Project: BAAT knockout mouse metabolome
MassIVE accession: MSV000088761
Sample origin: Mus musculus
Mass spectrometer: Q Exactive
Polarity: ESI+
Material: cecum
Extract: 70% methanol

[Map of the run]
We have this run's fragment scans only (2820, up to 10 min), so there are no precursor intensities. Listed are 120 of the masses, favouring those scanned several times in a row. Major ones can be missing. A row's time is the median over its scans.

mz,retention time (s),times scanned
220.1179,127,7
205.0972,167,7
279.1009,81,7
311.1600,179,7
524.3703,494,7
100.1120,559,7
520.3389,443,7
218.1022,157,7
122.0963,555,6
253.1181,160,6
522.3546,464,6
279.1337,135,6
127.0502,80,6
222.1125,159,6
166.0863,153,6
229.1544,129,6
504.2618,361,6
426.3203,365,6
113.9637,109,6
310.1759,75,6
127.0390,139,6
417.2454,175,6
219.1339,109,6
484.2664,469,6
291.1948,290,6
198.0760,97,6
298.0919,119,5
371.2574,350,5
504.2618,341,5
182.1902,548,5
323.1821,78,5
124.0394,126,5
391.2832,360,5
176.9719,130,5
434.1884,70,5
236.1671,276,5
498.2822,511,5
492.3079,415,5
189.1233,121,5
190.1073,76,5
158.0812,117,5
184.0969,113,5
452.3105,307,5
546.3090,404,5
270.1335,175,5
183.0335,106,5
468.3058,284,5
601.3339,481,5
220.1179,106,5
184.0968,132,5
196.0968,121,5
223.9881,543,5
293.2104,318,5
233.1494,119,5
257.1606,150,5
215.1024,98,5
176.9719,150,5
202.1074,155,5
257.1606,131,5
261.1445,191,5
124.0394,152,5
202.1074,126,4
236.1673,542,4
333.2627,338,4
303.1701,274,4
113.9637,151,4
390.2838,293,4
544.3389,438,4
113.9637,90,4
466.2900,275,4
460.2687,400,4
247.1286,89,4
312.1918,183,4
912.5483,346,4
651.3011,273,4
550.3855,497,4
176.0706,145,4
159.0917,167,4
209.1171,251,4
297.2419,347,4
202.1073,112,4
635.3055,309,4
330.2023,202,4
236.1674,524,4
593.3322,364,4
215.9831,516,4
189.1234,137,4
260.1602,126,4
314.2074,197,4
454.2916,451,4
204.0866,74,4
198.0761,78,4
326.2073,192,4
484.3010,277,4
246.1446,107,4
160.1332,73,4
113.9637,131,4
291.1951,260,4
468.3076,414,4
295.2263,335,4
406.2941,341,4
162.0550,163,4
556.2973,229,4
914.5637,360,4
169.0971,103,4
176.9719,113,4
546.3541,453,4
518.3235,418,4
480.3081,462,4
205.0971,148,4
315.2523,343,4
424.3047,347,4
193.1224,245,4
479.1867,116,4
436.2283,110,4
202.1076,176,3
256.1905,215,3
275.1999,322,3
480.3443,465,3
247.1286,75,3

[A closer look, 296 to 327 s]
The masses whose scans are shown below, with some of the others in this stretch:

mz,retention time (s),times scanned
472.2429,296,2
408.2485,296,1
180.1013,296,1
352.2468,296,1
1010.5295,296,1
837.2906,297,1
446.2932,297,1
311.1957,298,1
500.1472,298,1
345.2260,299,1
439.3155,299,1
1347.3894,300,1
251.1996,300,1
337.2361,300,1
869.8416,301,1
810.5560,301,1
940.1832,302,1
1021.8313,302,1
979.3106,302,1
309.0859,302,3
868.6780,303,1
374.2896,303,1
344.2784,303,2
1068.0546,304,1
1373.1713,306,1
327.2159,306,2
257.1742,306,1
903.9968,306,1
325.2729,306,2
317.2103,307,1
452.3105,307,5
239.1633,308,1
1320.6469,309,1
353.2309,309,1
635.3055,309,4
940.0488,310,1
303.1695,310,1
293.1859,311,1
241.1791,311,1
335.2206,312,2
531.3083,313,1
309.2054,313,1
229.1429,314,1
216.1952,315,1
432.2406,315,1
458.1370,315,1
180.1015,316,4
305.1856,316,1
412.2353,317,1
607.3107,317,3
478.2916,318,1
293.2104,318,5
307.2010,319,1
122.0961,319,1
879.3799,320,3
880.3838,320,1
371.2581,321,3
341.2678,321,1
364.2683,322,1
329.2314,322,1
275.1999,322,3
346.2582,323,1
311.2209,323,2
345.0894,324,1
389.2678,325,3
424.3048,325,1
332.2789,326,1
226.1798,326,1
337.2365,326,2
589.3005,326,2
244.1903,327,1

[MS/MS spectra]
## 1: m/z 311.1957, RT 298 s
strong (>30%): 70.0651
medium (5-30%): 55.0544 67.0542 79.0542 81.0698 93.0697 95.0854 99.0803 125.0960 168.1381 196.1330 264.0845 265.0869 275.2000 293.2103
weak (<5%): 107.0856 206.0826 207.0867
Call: Likely formula C16H26N2O4 ([M+H]+, ion C16H27N2O4+). Likely class: Carboxylic acids and derivatives.
Chance of each structure for C16H26N2O4 [M+H]+: CCCCCC(=O)N1CCCC1C(=O)N1CCCC1C(=O)O (in silico): 0.16; not listed: 0.84
Annotated peaks: m/z 196.1330 C11H18NO2+; m/z 168.1381 C10H18NO+; m/z 125.0960 C8H13O+; m/z 107.0856 C8H11+; m/z 99.0803 C6H11O+; m/z 95.0854 C7H11+; m/z 93.0697 C7H9+; m/z 81.0698 C6H9+; m/z 79.0542 C6H7+; m/z 70.0651 C4H8N+; m/z 67.0542 C5H7+; m/z 55.0544 C4H7+

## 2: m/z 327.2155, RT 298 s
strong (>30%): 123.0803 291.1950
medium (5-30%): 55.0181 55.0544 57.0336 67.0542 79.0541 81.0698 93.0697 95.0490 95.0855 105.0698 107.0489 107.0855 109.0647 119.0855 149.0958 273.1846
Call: Likely formula C18H30O5 ([M+H]+, ion C18H31O5+).
Annotated peaks: m/z 291.1950 C18H27O3+; m/z 273.1846 C18H25O2+; m/z 149.0958 C10H13O+; m/z 123.0803 C8H11O+; m/z 119.0855 C9H11+; m/z 109.0647 C7H9O+; m/z 107.0855 C8H11+; m/z 107.0489 C7H7O+; m/z 105.0698 C8H9+; m/z 95.0855 C7H11+; m/z 95.0490 C6H7O+; m/z 93.0697 C7H9+; m/z 81.0698 C6H9+; m/z 79.0541 C6H7+; m/z 67.0542 C5H7+; m/z 57.0336 C3H5O+; m/z 55.0544 C4H7+; m/z 55.0181 C3H3O+

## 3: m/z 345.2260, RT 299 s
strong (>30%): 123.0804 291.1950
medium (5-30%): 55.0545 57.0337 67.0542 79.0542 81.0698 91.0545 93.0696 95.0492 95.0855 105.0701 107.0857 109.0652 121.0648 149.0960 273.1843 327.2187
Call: Likely formula C18H32O6 ([M+H]+, ion C18H33O6+).
Chance of each structure for C18H32O6 [M+H]+: delta14-10-PhytoF, CCC(O)C=CC1OC(C(O)CCCCCCCC(=O)O)CC1O: 0.07; FA 18:2+4O, CCC(O)C1CC(O)C(C=CC(O)CCCCCCCC(=O)O)O1: 0.06; delta10-13-PhytoF, CCC1OC(C(O)C=CC(O)CCCCCCCC(=O)O)CC1O: 0.04; delta14-9-PhytoF, CCC(O)C=CC(O)C1CC(O)C(CCCCCCCC(=O)O)O1: 0.04; not listed: 0.79
Annotated peaks: m/z 291.1950 C18H27O3+; m/z 273.1843 C18H25O2+; m/z 149.0960 C10H13O+; m/z 123.0804 C8H11O+; m/z 121.0648 C8H9O+; m/z 109.0652 C7H9O+; m/z 107.0857 C8H11+; m/z 105.0701 C8H9+; m/z 95.0855 C7H11+; m/z 95.0492 C6H7O+; m/z 93.0696 C7H9+; m/z 91.0545 C7H7+; m/z 81.0698 C6H9+; m/z 79.0542 C6H7+; m/z 67.0542 C5H7+; m/z 57.0337 C3H5O+; m/z 55.0545 C4H7+

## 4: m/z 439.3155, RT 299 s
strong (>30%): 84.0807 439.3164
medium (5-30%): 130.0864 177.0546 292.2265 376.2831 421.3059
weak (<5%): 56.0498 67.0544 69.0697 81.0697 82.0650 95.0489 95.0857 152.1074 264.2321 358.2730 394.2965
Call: Likely formula C24H42N2O5 ([M+H]+, ion C24H43N2O5+).
Annotated peaks: m/z 439.3164 C24H43N2O5+ (precursor); m/z 421.3059 C24H41N2O4+; m/z 376.2831 C23H38NO3+; m/z 358.2730 C23H36NO2+; m/z 292.2265 C18H30NO2+; m/z 264.2321 C17H30NO+; m/z 177.0546 C10H9O3+; m/z 152.1074 C9H14NO+; m/z 130.0864 C6H12NO2+; m/z 95.0857 C7H11+; m/z 95.0489 C6H7O+; m/z 84.0807 C5H10N+; m/z 82.0650 C5H8N+; m/z 81.0697 C6H9+; m/z 69.0697 C5H9+; m/z 67.0544 C5H7+; m/z 56.0498 C3H6N+

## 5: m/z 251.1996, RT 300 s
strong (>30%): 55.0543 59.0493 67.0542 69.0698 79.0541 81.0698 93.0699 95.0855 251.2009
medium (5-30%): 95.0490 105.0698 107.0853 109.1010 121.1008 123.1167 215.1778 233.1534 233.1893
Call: Ion formula C16H27O2+; adduct and structure open. Likely class: Fatty Acyls.
Annotated peaks: m/z 251.2009 C16H27O2+ (precursor); m/z 233.1893 C16H25O+; m/z 123.1167 C9H15+; m/z 121.1008 C9H13+; m/z 109.1010 C8H13+; m/z 107.0853 C8H11+; m/z 105.0698 C8H9+; m/z 95.0855 C7H11+; m/z 95.0490 C6H7O+; m/z 93.0699 C7H9+; m/z 81.0698 C6H9+; m/z 79.0541 C6H7+; m/z 69.0698 C5H9+; m/z 67.0542 C5H7+; m/z 59.0493 C3H7O+; m/z 55.0543 C4H7+

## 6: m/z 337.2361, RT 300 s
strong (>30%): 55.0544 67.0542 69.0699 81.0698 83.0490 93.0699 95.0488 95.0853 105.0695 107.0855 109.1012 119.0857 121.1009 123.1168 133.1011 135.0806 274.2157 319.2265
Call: Ion formula C20H33O4+; adduct and structure open.
Annotated peaks: m/z 319.2265 C20H31O3+; m/z 135.0806 C9H11O+; m/z 133.1011 C10H13+; m/z 123.1168 C9H15+; m/z 121.1009 C9H13+; m/z 119.0857 C9H11+; m/z 109.1012 C8H13+; m/z 107.0855 C8H11+; m/z 105.0695 C8H9+; m/z 95.0853 C7H11+; m/z 95.0488 C6H7O+; m/z 93.0699 C7H9+; m/z 83.0490 C5H7O+; m/z 81.0698 C6H9+; m/z 69.0699 C5H9+; m/z 67.0542 C5H7+; m/z 55.0544 C4H7+

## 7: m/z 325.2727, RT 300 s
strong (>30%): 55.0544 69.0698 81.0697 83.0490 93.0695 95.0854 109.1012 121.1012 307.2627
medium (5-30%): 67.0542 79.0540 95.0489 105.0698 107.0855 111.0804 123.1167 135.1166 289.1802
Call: Ion formula C20H37O3+; adduct and structure open.
Annotated peaks: m/z 307.2627 C20H35O2+; m/z 135.1166 C10H15+; m/z 123.1167 C9H15+; m/z 121.1012 C9H13+; m/z 111.0804 C7H11O+; m/z 109.1012 C8H13+; m/z 107.0855 C8H11+; m/z 105.0698 C8H9+; m/z 95.0854 C7H11+; m/z 95.0489 C6H7O+; m/z 93.0695 C7H9+; m/z 83.0490 C5H7O+; m/z 81.0697 C6H9+; m/z 79.0540 C6H7+; m/z 69.0698 C5H9+; m/z 67.0542 C5H7+; m/z 55.0544 C4H7+

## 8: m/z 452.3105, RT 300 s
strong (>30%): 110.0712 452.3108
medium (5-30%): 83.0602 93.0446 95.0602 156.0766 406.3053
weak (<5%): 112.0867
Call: Likely formula C24H41N3O5 ([M+H]+, ion C24H42N3O5+). Likely class: Carboxylic acids and derivatives.
Chance of each structure for C24H41N3O5 [M+H]+: O=C(O)CCCCCCCCCCCCCCCCC(=O)NC(Cc1cnc[nH]1)C(=O)O (in silico): 0.09; O=C(CCCCCCCC1OC1CCCCCCCCO)NC(Cc1cnc[nH]1)C(=O)O (in silico): 0.05; not listed: 0.86
Annotated peaks: m/z 452.3108 C24H42N3O5+ (precursor); m/z 406.3053 C23H40N3O3+; m/z 156.0766 C6H10N3O2+; m/z 112.0867 C5H10N3+; m/z 110.0712 C5H8N3+; m/z 95.0602 C5H7N2+; m/z 93.0446 C5H5N2+; m/z 83.0602 C4H7N2+

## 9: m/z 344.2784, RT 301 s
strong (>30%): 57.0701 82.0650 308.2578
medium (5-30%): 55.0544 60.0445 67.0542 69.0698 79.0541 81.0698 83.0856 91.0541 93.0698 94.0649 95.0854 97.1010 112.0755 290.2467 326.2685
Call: Ion formula C19H38NO4+; adduct and structure open.
Annotated peaks: m/z 326.2685 C19H36NO3+; m/z 308.2578 C19H34NO2+; m/z 290.2467 C19H32NO+; m/z 112.0755 C6H10NO+; m/z 97.1010 C7H13+; m/z 95.0854 C7H11+; m/z 94.0649 C6H8N+; m/z 93.0698 C7H9+; m/z 91.0541 C7H7+; m/z 83.0856 C6H11+; m/z 82.0650 C5H8N+; m/z 81.0698 C6H9+; m/z 79.0541 C6H7+; m/z 69.0698 C5H9+; m/z 67.0542 C5H7+; m/z 60.0445 C2H6NO+; m/z 57.0701 C4H9+; m/z 55.0544 C4H7+

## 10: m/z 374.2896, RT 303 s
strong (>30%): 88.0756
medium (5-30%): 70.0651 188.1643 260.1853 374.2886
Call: Ion formula probably C20H40NO5+.
Annotated peaks: m/z 374.2886 C20H40NO5+ (precursor); m/z 260.1853 C13H26NO4+; m/z 188.1643 C10H22NO2+; m/z 88.0756 C4H10NO+; m/z 70.0651 C4H8N+

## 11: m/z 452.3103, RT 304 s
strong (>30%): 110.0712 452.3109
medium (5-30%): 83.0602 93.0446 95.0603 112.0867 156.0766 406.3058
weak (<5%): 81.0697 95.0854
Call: Likely formula C24H41N3O5 ([M+H]+, ion C24H42N3O5+). Likely class: Carboxylic acids and derivatives.
Chance of each structure for C24H41N3O5 [M+H]+: O=C(O)CCCCCCCCCCCCCCCCC(=O)NC(Cc1cnc[nH]1)C(=O)O (in silico): 0.09; O=C(CCCCCCCC1OC1CCCCCCCCO)NC(Cc1cnc[nH]1)C(=O)O (in silico): 0.05; not listed: 0.86
Annotated peaks: m/z 452.3109 C24H42N3O5+ (precursor); m/z 406.3058 C23H40N3O3+; m/z 156.0766 C6H10N3O2+; m/z 112.0867 C5H10N3+; m/z 110.0712 C5H8N3+; m/z 95.0603 C5H7N2+; m/z 93.0446 C5H5N2+; m/z 83.0602 C4H7N2+; m/z 81.0697 C6H9+

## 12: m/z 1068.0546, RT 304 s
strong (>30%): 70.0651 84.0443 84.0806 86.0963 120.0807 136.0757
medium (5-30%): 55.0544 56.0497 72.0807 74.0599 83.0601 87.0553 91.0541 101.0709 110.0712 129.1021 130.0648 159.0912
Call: Small ions: 159.0912 C10H11N2+, 136.0757 C8H10NO+, 130.0648 C9H8N+, 129.1021 C6H13N2O+, 120.0807 C8H10N+, 110.0712 C5H8N3+, 101.0709 C4H9N2O+, 91.0541 C7H7+, 87.0553 C3H7N2O+, 86.0963 C5H12N+, 84.0806 C5H10N+, 84.0443 C4H6NO+, 83.0601 C4H7N2+, 74.0599 C3H8NO+, 72.0807 C4H10N+, 70.0651 C4H8N+, 56.0497 C3H6N+, 55.0544 C4H7+. Often a marker: 159.0912 (tryptophan immonium), 136.0757 (tyrosine immonium), 120.0807 (phenylalanine immonium); isomers are possible.

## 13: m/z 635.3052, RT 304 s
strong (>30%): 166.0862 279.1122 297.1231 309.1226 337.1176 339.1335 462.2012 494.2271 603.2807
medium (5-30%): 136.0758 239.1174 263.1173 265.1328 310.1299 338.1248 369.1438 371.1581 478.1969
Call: Likely formula C34H42N4O8 ([M+H]+, ion C34H43N4O8+). Likely class: Tetrapyrroles and derivatives.
Chance of each structure for C34H42N4O8 [M+H]+: CCC1=C(C)C(=O)NC1Cc1[nH]c2c(c1C)C(=O)C(C(=O)OC)C2c1[nH]c(CC2NC(=O)C(CCO)=C2C)c(C)c1CCC(=O)O (in silico): 0.07; C=CC1=C(C)C(Cc2[nH]c(C3c4[nH]c(CC5NC(=O)C(C)C5CCO)c(C)c4C(=O)C3C(=O)OC)c(CCC(=O)O)c2C)NC1=O (in silico): 0.03; not listed: 0.90
Annotated peaks: m/z 603.2807 C33H39N4O7+; m/z 494.2271 C27H32N3O6+; m/z 478.1969 C26H28N3O6+; m/z 462.2012 C26H28N3O5+; m/z 371.1581 C17H25NO8+•; m/z 369.1438 C20H21N2O5+; m/z 339.1335 C19H19N2O4+; m/z 338.1248 C19H18N2O4+•; m/z 337.1176 C19H17N2O4+; m/z 310.1299 C18H18N2O3+•; m/z 309.1226 C18H17N2O3+; m/z 297.1231 C17H17N2O3+; m/z 279.1122 C17H15N2O2+; m/z 265.1328 C17H17N2O+; m/z 263.1173 C17H15N2O+; m/z 239.1174 C15H15N2O+; m/z 166.0862 C9H12NO2+; m/z 136.0758 C8H10NO+

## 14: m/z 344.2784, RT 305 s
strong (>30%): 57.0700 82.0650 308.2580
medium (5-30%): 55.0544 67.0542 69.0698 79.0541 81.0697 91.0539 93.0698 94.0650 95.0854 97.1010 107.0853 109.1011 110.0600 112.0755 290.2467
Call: Ion formula C19H38NO4+; adduct and structure open.
Annotated peaks: m/z 308.2580 C19H34NO2+; m/z 290.2467 C19H32NO+; m/z 112.0755 C6H10NO+; m/z 110.0600 C6H8NO+; m/z 109.1011 C8H13+; m/z 107.0853 C8H11+; m/z 97.1010 C7H13+; m/z 95.0854 C7H11+; m/z 94.0650 C6H8N+; m/z 93.0698 C7H9+; m/z 91.0539 C7H7+; m/z 82.0650 C5H8N+; m/z 81.0697 C6H9+; m/z 79.0541 C6H7+; m/z 69.0698 C5H9+; m/z 67.0542 C5H7+; m/z 57.0700 C4H9+; m/z 55.0544 C4H7+

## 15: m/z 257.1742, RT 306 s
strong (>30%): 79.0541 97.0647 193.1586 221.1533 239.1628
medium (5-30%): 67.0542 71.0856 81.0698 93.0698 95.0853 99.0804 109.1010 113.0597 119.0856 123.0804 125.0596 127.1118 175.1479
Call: Likely formula C14H24O4 ([M+H]+, ion C14H25O4+).
Annotated peaks: m/z 221.1533 C14H21O2+; m/z 193.1586 C13H21O+; m/z 175.1479 C13H19+; m/z 127.1118 C8H15O+; m/z 125.0596 C7H9O2+; m/z 123.0804 C8H11O+; m/z 119.0856 C9H11+; m/z 113.0597 C6H9O2+; m/z 109.1010 C8H13+; m/z 99.0804 C6H11O+; m/z 97.0647 C6H9O+; m/z 95.0853 C7H11+; m/z 93.0698 C7H9+; m/z 81.0698 C6H9+; m/z 79.0541 C6H7+; m/z 71.0856 C5H11+; m/z 67.0542 C5H7+

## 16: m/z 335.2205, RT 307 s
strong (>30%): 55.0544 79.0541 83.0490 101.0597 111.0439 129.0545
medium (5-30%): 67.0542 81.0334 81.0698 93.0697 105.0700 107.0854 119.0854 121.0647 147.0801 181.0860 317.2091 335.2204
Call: Ion formula C20H31O4+; adduct and structure open.
Annotated peaks: m/z 335.2204 C20H31O4+ (precursor); m/z 181.0860 C10H13O3+; m/z 147.0801 C10H11O+; m/z 129.0545 C6H9O3+; m/z 121.0647 C8H9O+; m/z 119.0854 C9H11+; m/z 111.0439 C6H7O2+; m/z 107.0854 C8H11+; m/z 105.0700 C8H9+; m/z 101.0597 C5H9O2+; m/z 93.0697 C7H9+; m/z 83.0490 C5H7O+; m/z 81.0698 C6H9+; m/z 81.0334 C5H5O+; m/z 79.0541 C6H7+; m/z 67.0542 C5H7+; m/z 55.0544 C4H7+

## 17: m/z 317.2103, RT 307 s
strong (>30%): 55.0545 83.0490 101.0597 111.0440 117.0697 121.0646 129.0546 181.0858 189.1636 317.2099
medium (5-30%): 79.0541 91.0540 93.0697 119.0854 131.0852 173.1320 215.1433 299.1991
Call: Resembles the [M+H]+ spectrum of a known compound (CCC=CCC(O)C=CC1C(O)CC2OC(=CCCCC(=O)O)CC21, m/z 351.2166); the precursor differs by -H2O2. That gives C20H28O3 ([M+H]+). The formula is firmer than the structure.
Annotated peaks: m/z 317.2099 C20H29O3+ (precursor); m/z 299.1991 C20H27O2+; m/z 181.0858 C10H13O3+; m/z 131.0852 C10H11+; m/z 129.0546 C6H9O3+; m/z 121.0646 C8H9O+; m/z 119.0854 C9H11+; m/z 117.0697 C9H9+; m/z 111.0440 C6H7O2+; m/z 101.0597 C5H9O2+; m/z 93.0697 C7H9+; m/z 91.0540 C7H7+; m/z 83.0490 C5H7O+; m/z 79.0541 C6H7+; m/z 55.0545 C4H7+

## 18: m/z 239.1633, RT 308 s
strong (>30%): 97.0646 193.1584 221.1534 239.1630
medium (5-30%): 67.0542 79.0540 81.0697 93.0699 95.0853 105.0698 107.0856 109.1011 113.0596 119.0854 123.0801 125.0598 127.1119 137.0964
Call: Appears at about the same time as scan 15, and the two masses fit one molecule, C14H24O4, as [M+H]+ there and [M+H-H2O]+ here. The ion is then C14H23O3+.
Annotated peaks: m/z 239.1630 C14H23O3+ (precursor); m/z 221.1534 C14H21O2+; m/z 193.1584 C13H21O+; m/z 137.0964 C9H13O+; m/z 127.1119 C8H15O+; m/z 125.0598 C7H9O2+; m/z 123.0801 C8H11O+; m/z 119.0854 C9H11+; m/z 113.0596 C6H9O2+; m/z 109.1011 C8H13+; m/z 107.0856 C8H11+; m/z 105.0698 C8H9+; m/z 97.0646 C6H9O+; m/z 95.0853 C7H11+; m/z 93.0699 C7H9+; m/z 81.0697 C6H9+; m/z 79.0540 C6H7+; m/z 67.0542 C5H7+

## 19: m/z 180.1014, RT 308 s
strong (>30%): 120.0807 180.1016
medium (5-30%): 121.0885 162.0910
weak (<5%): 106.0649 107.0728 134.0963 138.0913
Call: Ion formula C10H14NO2+; adduct and structure open. Likely class: Pyridines and derivatives.
Annotated peaks: m/z 180.1016 C10H14NO2+ (precursor); m/z 162.0910 C10H12NO+; m/z 138.0913 C8H12NO+; m/z 134.0963 C9H12N+; m/z 121.0885 C8H11N+•; m/z 120.0807 C8H10N+; m/z 106.0649 C7H8N+

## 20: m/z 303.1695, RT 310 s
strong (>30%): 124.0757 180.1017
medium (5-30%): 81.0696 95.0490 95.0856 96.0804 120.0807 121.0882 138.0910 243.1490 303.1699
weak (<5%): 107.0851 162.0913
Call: Ion formula C17H23N2O3+; adduct and structure open.
Annotated peaks: m/z 303.1699 C17H23N2O3+ (precursor); m/z 243.1490 C15H19N2O+; m/z 180.1017 C10H14NO2+; m/z 138.0910 C8H12NO+; m/z 124.0757 C7H10NO+; m/z 120.0807 C8H10N+; m/z 96.0804 C6H10N+; m/z 95.0856 C7H11+; m/z 95.0490 C6H7O+; m/z 81.0696 C6H9+

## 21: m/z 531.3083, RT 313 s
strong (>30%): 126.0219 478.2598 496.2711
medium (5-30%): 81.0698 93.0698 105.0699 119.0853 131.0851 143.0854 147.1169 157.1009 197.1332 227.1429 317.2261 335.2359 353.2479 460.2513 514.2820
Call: Likely formula C26H43NO7S ([M+NH4]+, ion C26H47N2O7S+). Likely class: Steroids and steroid derivatives.
Chance of each structure for C26H43NO7S [M+NH4]+: 7-oxo-taurodeoxycholate, CC(CCC(=O)NCCS(=O)(=O)O)C1CCC2C3C(=O)CC4CC(O)CCC4(C)C3CC(O)C12C: 0.17; CC(CCC(=O)NCCS(=O)(=O)O)C1CCC2C3C(=O)C(O)C4CC(O)CCC4(C)C3CCC12C (in silico): 0.09; not listed: 0.74
Annotated peaks: m/z 514.2820 C26H44NO7S+; m/z 496.2711 C26H42NO6S+; m/z 478.2598 C26H40NO5S+; m/z 460.2513 C26H38NO4S+; m/z 227.1429 C16H19O+; m/z 197.1332 C15H17+; m/z 157.1009 C12H13+; m/z 147.1169 C11H15+; m/z 143.0854 C11H11+; m/z 131.0851 C10H11+; m/z 126.0219 C2H8NO3S+; m/z 119.0853 C9H11+; m/z 105.0699 C8H9+; m/z 93.0698 C7H9+; m/z 81.0698 C6H9+

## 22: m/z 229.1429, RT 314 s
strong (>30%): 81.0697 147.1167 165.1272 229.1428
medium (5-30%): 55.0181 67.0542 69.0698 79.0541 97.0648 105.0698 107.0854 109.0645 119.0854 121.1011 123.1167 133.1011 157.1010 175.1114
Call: FA 12:2;O2, C12H20O4, [M+H]+ (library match). Only the carbons, unsaturation and extra oxygens of the chain are known. Belongs to fatty acid.
Annotated peaks: m/z 229.1428 C12H21O4+ (precursor); m/z 175.1114 C12H15O+; m/z 165.1272 C11H17O+; m/z 157.1010 C12H13+; m/z 147.1167 C11H15+; m/z 133.1011 C10H13+; m/z 123.1167 C9H15+; m/z 121.1011 C9H13+; m/z 119.0854 C9H11+; m/z 109.0645 C7H9O+; m/z 107.0854 C8H11+; m/z 105.0698 C8H9+; m/z 97.0648 C6H9O+; m/z 81.0697 C6H9+; m/z 79.0541 C6H7+; m/z 69.0698 C5H9+; m/z 67.0542 C5H7+; m/z 55.0181 C3H3O+

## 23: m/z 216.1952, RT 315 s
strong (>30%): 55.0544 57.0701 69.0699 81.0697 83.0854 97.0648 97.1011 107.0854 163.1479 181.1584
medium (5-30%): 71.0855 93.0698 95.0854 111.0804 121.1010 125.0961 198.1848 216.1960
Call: Ion formula C12H26NO2+; adduct and structure open. Likely class: Fatty Acyls.
Annotated peaks: m/z 216.1960 C12H26NO2+ (precursor); m/z 198.1848 C12H24NO+; m/z 181.1584 C12H21O+; m/z 163.1479 C12H19+; m/z 121.1010 C9H13+; m/z 111.0804 C7H11O+; m/z 107.0854 C8H11+; m/z 97.1011 C7H13+; m/z 97.0648 C6H9O+; m/z 95.0854 C7H11+; m/z 93.0698 C7H9+; m/z 83.0854 C6H11+; m/z 81.0697 C6H9+; m/z 71.0855 C5H11+; m/z 69.0699 C5H9+; m/z 57.0701 C4H9+; m/z 55.0544 C4H7+

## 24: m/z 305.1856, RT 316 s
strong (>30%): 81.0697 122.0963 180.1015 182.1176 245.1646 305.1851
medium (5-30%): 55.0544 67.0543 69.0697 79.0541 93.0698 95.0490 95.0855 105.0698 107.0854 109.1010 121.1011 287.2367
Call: Ion formula probably C17H25N2O3+.
Annotated peaks: m/z 305.1851 C17H25N2O3+ (precursor); m/z 245.1646 C15H21N2O+; m/z 182.1176 C10H16NO2+; m/z 180.1015 C10H14NO2+; m/z 122.0963 C8H12N+; m/z 121.1011 C9H13+; m/z 109.1010 C8H13+; m/z 107.0854 C8H11+; m/z 105.0698 C8H9+; m/z 95.0855 C7H11+; m/z 95.0490 C6H7O+; m/z 93.0698 C7H9+; m/z 81.0697 C6H9+; m/z 79.0541 C6H7+; m/z 69.0697 C5H9+; m/z 67.0543 C5H7+; m/z 55.0544 C4H7+

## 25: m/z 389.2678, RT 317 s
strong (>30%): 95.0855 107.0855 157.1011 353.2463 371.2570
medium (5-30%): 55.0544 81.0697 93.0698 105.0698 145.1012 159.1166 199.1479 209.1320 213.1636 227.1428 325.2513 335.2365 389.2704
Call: Ion formula C24H37O4+; adduct and structure open. Likely class: Steroids and steroid derivatives.
Annotated peaks: m/z 389.2704 C24H37O4+ (precursor); m/z 371.2570 C24H35O3+; m/z 353.2463 C24H33O2+; m/z 335.2365 C24H31O+; m/z 325.2513 C23H33O+; m/z 227.1428 C16H19O+; m/z 213.1636 C16H21+; m/z 209.1320 C16H17+; m/z 199.1479 C15H19+; m/z 159.1166 C12H15+; m/z 157.1011 C12H13+; m/z 145.1012 C11H13+; m/z 107.0855 C8H11+; m/z 105.0698 C8H9+; m/z 95.0855 C7H11+; m/z 93.0698 C7H9+; m/z 81.0697 C6H9+; m/z 55.0544 C4H7+

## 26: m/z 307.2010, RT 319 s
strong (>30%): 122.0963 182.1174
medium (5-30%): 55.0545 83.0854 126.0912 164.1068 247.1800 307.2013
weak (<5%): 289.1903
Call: Ion formula probably C17H27N2O3+.
Annotated peaks: m/z 307.2013 C17H27N2O3+ (precursor); m/z 247.1800 C15H23N2O+; m/z 182.1174 C10H16NO2+; m/z 164.1068 C10H14NO+; m/z 126.0912 C7H12NO+; m/z 122.0963 C8H12N+; m/z 83.0854 C6H11+; m/z 55.0545 C4H7+

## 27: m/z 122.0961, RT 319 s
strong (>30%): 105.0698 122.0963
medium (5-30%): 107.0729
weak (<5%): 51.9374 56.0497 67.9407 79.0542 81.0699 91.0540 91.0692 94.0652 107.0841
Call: Ion formula C8H12N+; adduct and structure open.
Annotated peaks: m/z 122.0963 C8H12N+ (precursor); m/z 105.0698 C8H9+; m/z 94.0652 C6H8N+; m/z 91.0540 C7H7+; m/z 81.0699 C6H9+; m/z 79.0542 C6H7+

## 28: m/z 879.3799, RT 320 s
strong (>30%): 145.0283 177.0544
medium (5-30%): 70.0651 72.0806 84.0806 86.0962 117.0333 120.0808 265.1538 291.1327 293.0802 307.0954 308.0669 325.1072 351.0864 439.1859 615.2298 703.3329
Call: Likely formula C48H54N4O12 ([M+H]+, ion C48H55N4O12+).
Chance of each structure for C48H54N4O12 [M+H]+: COc1cc(C=CC(=O)NCCCCNC(=O)C=Cc2cc(OC)c3c(c2)C(C(=O)NCCCCNC(=O)C=Cc2ccc(O)c(OC)c2)C(c2ccc(O)c(OC)c2)O3)ccc1O (in silico): 0.14; not listed: 0.86
Annotated peaks: m/z 703.3329 C38H47N4O9+; m/z 615.2298 C29H35N4O11+; m/z 439.1859 C24H27N2O6+; m/z 308.0669 C16H10N3O4+; m/z 307.0954 C19H15O4+; m/z 293.0802 C18H13O4+; m/z 291.1327 C15H19N2O4+; m/z 265.1538 C14H21N2O3+; m/z 177.0544 C10H9O3+; m/z 145.0283 C9H5O2+; m/z 120.0808 C8H10N+; m/z 117.0333 C8H5O+; m/z 86.0962 C5H12N+; m/z 84.0806 C5H10N+; m/z 72.0806 C4H10N+; m/z 70.0651 C4H8N+

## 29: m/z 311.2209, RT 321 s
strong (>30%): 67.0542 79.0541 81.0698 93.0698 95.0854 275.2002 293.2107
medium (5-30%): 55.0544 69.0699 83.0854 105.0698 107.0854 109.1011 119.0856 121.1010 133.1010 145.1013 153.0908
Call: Ion formula C18H31O4+; adduct and structure open. Likely class: Fatty Acyls.
Annotated peaks: m/z 293.2107 C18H29O3+; m/z 275.2002 C18H27O2+; m/z 153.0908 C9H13O2+; m/z 145.1013 C11H13+; m/z 133.1010 C10H13+; m/z 121.1010 C9H13+; m/z 119.0856 C9H11+; m/z 109.1011 C8H13+; m/z 107.0854 C8H11+; m/z 105.0698 C8H9+; m/z 95.0854 C7H11+; m/z 93.0698 C7H9+; m/z 83.0854 C6H11+; m/z 81.0698 C6H9+; m/z 79.0541 C6H7+; m/z 69.0699 C5H9+; m/z 67.0542 C5H7+; m/z 55.0544 C4H7+

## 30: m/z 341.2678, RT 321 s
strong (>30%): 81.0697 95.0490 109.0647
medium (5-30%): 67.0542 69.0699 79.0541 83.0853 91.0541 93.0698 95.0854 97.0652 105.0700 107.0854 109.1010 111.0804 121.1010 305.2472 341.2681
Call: Ion formula C20H37O4+; adduct and structure open.
Annotated peaks: m/z 341.2681 C20H37O4+ (precursor); m/z 305.2472 C20H33O2+; m/z 121.1010 C9H13+; m/z 111.0804 C7H11O+; m/z 109.1010 C8H13+; m/z 109.0647 C7H9O+; m/z 107.0854 C8H11+; m/z 105.0700 C8H9+; m/z 97.0652 C6H9O+; m/z 95.0854 C7H11+; m/z 95.0490 C6H7O+; m/z 93.0698 C7H9+; m/z 91.0541 C7H7+; m/z 83.0853 C6H11+; m/z 81.0697 C6H9+; m/z 79.0541 C6H7+; m/z 69.0699 C5H9+; m/z 67.0542 C5H7+

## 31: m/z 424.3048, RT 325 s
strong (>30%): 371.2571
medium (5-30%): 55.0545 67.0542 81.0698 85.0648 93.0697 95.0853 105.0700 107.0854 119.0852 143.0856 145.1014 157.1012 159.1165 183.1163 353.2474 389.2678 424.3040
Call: Tentative: 3-Dehydrocholic acid (C24H38O5, [M+NH4]+), CC(CCC(=O)O)C1CCC2C3C(O)CC4CC(=O)CCC4(C)C3CC(O)C12C, or a close isomer. Compound class: Lipids and lipid-like molecules > Steroids and steroid derivatives.
Annotated peaks: m/z 424.3040 C24H42NO5+ (precursor); m/z 371.2571 C24H35O3+; m/z 353.2474 C24H33O2+; m/z 183.1163 C14H15+; m/z 159.1165 C12H15+; m/z 157.1012 C12H13+; m/z 145.1014 C11H13+; m/z 143.0856 C11H11+; m/z 119.0852 C9H11+; m/z 107.0854 C8H11+; m/z 105.0700 C8H9+; m/z 95.0853 C7H11+; m/z 93.0697 C7H9+; m/z 81.0698 C6H9+; m/z 67.0542 C5H7+; m/z 55.0545 C4H7+

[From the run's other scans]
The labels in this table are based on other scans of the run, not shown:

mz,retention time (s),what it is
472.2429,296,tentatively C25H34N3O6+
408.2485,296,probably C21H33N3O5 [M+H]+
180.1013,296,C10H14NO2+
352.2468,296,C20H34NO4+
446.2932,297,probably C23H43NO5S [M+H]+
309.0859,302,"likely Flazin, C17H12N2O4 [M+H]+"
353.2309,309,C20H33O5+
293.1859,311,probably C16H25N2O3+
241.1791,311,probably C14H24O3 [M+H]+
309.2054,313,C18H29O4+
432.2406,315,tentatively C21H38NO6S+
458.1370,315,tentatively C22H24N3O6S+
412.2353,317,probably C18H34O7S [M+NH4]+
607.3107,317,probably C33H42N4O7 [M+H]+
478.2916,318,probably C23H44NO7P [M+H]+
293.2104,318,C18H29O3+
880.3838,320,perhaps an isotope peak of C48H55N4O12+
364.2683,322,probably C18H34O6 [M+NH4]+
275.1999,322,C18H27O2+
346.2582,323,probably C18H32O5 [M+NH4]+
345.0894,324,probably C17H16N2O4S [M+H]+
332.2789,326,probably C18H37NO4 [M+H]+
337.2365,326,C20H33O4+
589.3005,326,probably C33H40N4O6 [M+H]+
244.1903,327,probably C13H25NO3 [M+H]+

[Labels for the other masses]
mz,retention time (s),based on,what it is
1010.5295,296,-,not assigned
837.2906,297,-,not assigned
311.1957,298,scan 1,probably C16H26N2O4 [M+H]+
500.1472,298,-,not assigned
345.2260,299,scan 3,probably C18H32O6 [M+H]+
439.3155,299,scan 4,probably C24H42N2O5 [M+H]+
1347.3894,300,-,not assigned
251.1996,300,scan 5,C16H27O2+
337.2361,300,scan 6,C20H33O4+
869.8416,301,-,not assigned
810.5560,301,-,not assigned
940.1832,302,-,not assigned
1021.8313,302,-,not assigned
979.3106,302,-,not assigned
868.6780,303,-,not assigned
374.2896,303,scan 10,tentatively C20H40NO5+
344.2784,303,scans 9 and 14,C19H38NO4+
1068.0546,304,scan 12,not assigned
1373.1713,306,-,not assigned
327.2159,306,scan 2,probably C18H30O5 [M+H]+
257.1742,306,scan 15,probably C14H24O4 [M+H]+
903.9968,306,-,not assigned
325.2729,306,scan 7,C20H37O3+
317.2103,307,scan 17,probably C20H28O3 [M+H]+
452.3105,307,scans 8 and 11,probably C24H41N3O5 [M+H]+
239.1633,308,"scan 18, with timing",probably [M+H-H2O]+ of the molecule that gives 257.1742 (C14H24O4)
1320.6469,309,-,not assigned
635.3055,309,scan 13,probably C34H42N4O8 [M+H]+
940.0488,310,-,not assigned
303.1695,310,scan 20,C17H23N2O3+
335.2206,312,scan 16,C20H31O4+
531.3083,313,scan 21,probably C26H43NO7S [M+NH4]+
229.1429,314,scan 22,"putatively FA 12:2;O2, C12H20O4 [M+H]+"
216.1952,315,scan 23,C12H26NO2+
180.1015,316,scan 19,C10H14NO2+
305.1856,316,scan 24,tentatively C17H25N2O3+
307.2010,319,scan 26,tentatively C17H27N2O3+
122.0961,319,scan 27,C8H12N+
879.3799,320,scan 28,probably C48H54N4O12 [M+H]+
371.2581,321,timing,probably [M+H-2H2O]+ of the molecule that gives 424.3048 (tentatively 3-Dehydrocholic acid or an isomer)
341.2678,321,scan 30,C20H37O4+
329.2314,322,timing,probably [M+H-H2O]+ of the molecule that gives 364.2683 (C18H34O6)
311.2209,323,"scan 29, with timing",probably [M+H-2H2O]+ of the molecule that gives 364.2683 (C18H34O6)
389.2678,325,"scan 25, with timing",probably [M+H-H2O]+ of the molecule that gives 424.3048 (tentatively 3-Dehydrocholic acid or an isomer)
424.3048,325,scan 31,"tentatively 3-Dehydrocholic acid or an isomer, C24H38O5 [M+NH4]+"
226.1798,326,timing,probably [M+H-H2O]+ of the molecule that gives 244.1903 (C13H25NO3)

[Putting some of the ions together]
- At 306 s, 2 masses probably come from one molecule, C14H24O4: 257.1742 [M+H]+ and 239.1633 [M+H-H2O]+.
- At 322 s, 3 masses probably come from one molecule, C18H34O6: 364.2683 [M+NH4]+, 329.2314 [M+H-H2O]+ and 311.2209 [M+H-2H2O]+.
- At 325 s, 3 masses probably come from one molecule, tentatively 3-Dehydrocholic acid or an isomer (C24H38O5): 424.3048 [M+NH4]+, 389.2678 [M+H-H2O]+ and 371.2581 [M+H-2H2O]+.
- At 327 s, 2 masses probably come from one molecule, C13H25NO3: 244.1903 [M+H]+ and 226.1798 [M+H-H2O]+.